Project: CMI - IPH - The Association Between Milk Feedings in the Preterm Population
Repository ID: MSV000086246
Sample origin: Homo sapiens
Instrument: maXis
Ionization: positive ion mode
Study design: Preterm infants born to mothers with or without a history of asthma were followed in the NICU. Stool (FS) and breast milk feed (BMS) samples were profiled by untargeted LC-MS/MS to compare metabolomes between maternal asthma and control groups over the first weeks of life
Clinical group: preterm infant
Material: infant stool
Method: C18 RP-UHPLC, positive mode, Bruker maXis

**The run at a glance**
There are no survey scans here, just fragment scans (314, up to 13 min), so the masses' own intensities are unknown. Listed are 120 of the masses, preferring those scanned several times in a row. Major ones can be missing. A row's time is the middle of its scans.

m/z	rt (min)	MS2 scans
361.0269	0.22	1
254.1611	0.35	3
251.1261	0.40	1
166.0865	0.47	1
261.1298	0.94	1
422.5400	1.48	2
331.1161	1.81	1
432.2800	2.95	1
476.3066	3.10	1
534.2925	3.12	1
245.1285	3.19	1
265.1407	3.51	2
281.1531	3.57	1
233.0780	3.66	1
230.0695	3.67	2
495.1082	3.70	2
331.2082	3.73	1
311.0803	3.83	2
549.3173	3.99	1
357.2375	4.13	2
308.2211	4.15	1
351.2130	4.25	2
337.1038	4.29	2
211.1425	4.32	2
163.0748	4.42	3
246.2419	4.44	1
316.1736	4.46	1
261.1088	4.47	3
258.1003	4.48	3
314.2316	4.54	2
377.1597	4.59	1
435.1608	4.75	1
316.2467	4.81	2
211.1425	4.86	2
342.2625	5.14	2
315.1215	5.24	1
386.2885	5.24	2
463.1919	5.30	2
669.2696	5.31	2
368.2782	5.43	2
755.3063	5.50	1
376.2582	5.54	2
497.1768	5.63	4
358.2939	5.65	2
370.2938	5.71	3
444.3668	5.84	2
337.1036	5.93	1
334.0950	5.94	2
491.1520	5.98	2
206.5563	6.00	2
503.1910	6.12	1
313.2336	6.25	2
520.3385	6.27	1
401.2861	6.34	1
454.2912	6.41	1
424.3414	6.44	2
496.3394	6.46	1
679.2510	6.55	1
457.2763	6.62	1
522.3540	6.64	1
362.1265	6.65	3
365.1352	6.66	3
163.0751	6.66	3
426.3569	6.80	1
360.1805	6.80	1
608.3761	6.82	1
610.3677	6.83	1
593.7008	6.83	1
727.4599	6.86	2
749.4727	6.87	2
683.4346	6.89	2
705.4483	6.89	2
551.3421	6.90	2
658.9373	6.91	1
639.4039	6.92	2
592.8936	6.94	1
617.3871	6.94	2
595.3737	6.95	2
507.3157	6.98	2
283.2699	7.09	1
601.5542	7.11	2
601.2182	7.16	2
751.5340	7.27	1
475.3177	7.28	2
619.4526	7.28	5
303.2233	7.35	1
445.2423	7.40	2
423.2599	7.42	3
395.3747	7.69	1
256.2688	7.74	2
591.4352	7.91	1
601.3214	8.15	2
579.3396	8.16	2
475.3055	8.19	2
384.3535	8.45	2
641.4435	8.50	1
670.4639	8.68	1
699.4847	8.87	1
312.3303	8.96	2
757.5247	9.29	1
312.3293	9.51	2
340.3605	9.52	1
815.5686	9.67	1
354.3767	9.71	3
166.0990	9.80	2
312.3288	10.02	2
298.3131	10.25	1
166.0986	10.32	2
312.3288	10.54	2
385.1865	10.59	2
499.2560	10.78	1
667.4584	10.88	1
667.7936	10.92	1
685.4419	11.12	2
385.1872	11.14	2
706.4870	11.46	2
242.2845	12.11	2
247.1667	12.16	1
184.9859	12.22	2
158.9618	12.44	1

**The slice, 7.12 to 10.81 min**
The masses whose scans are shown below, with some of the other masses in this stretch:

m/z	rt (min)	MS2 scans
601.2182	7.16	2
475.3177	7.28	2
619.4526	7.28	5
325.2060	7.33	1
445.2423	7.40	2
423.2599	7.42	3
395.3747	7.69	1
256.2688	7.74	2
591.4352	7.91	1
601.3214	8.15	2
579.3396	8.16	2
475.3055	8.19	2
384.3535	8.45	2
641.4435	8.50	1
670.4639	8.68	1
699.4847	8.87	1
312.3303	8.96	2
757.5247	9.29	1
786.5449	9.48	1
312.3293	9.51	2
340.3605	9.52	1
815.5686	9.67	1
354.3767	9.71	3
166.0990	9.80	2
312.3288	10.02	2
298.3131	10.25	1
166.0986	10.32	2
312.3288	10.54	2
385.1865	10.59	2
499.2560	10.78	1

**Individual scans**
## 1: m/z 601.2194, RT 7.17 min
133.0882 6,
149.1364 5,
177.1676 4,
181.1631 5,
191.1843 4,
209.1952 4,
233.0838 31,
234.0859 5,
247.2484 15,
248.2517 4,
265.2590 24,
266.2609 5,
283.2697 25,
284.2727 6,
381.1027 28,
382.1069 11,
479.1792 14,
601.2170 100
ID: Formula: undetermined. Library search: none.

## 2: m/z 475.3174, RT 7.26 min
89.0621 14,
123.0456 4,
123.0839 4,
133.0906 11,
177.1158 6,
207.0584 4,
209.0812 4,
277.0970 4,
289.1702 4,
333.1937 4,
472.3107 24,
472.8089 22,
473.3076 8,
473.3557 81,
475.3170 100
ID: Tentative composition C27H43N2O5+. The call may need more than this one scan. Some main peaks are unassigned, so the spectrum may be mixed.

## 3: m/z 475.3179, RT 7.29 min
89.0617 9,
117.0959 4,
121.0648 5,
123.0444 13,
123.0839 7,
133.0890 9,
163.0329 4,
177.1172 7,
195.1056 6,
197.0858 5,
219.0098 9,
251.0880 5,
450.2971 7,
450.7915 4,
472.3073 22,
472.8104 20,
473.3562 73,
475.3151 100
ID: Tentative composition C27H43N2O5+. The call may need more than this one scan.

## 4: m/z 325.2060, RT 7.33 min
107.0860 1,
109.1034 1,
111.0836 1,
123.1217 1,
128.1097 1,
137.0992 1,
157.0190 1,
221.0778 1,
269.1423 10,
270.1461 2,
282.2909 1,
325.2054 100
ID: Precursor loses C4H8 to 269.1423. Fragments with one fitting formula: 107.0860 C8H11+. Formula: undetermined. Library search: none.

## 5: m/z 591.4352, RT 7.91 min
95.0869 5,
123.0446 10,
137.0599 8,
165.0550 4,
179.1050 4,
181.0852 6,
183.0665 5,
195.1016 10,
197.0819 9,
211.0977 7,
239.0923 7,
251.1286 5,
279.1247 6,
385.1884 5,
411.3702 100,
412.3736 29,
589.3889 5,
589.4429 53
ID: Precursor loses C6H12O6 to 411.3702. Fragments with one fitting formula: 123.0446 C7H7O2+. Formula: undetermined. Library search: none.

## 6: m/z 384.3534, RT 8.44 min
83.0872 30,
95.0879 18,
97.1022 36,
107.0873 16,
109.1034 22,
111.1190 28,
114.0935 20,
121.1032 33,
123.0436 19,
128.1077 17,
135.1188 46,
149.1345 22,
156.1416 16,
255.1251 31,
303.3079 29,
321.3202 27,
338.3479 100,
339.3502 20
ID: Precursor loses CH2O2 to 338.3479. Fragments with one fitting formula: 128.1077 C7H14NO+, 97.1022 C7H13+. Formula: undetermined. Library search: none.

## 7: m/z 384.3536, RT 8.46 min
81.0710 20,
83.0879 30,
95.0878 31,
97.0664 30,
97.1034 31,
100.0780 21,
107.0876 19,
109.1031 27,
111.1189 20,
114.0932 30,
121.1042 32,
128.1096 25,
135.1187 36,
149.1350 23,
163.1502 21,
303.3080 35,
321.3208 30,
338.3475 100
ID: Precursor loses CH2O2 to 338.3475. Fragments with one fitting formula: 81.0710 C6H9+. Formula: undetermined. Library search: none.

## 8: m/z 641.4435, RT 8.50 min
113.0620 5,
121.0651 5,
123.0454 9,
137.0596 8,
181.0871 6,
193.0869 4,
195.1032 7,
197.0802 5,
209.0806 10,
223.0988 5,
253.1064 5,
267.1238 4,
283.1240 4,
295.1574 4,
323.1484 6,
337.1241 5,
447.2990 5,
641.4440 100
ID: Fragments with one fitting formula: 123.0454 C7H7O2+. Formula: undetermined. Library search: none.

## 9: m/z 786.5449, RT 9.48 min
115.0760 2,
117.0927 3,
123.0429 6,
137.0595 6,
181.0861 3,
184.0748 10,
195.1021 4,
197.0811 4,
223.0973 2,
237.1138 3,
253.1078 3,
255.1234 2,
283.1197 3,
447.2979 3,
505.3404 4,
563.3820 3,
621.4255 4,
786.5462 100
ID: Fragments with one fitting formula: 115.0760 C6H11O2+. Formula: undetermined. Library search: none.

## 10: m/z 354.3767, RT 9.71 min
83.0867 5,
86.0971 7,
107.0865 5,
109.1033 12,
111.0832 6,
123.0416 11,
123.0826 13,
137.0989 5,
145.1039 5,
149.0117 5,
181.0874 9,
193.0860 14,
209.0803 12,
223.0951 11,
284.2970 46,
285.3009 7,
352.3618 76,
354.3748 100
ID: Fragments with one fitting formula: 107.0865 C8H11+, 86.0971 C5H12N+, 83.0867 C6H11+. Formula: undetermined. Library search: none.

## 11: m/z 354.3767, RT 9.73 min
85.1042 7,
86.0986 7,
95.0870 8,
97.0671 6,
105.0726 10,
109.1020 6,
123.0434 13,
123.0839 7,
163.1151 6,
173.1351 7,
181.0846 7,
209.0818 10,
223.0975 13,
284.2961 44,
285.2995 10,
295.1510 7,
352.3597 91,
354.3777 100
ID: Fragments with one fitting formula: 109.1020 C8H13+. Formula: undetermined. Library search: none.

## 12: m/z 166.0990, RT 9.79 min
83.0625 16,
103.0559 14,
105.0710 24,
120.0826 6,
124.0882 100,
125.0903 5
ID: Ion C8H12N3O+, likely [M+H]+ of C8H11N3O; structure open.

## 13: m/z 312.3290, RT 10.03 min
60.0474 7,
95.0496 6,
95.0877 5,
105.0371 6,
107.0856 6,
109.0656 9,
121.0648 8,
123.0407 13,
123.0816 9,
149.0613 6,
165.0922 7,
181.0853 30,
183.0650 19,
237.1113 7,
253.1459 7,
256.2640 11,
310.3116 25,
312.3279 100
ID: Ion C20H42NO+, likely [M+H]+ of C20H41NO; structure open.

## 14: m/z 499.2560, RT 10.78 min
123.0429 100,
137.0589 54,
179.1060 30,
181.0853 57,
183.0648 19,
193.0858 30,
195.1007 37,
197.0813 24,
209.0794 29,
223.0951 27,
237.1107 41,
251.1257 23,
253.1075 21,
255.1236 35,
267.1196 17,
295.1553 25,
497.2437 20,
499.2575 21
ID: Formula: undetermined. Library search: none.

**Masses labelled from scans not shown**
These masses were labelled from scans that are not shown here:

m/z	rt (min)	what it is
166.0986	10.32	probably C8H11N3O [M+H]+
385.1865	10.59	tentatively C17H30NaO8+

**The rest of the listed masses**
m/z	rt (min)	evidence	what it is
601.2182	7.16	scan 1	no label
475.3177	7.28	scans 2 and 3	tentatively C27H43N2O5+ (the spectrum may be mixed)
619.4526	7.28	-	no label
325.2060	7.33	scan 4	no label
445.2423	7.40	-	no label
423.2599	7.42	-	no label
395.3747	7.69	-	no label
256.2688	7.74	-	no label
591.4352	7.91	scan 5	no label
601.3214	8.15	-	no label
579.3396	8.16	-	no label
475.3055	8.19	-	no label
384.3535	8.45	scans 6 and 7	no label
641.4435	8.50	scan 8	no label
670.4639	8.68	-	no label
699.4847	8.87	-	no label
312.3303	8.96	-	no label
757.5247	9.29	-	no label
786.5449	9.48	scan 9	no label
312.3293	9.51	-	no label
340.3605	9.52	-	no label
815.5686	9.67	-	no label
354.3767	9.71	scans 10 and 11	no label
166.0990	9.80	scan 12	probably C8H11N3O [M+H]+
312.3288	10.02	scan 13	probably C20H41NO [M+H]+
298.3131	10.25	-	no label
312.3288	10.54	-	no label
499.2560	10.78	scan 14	no label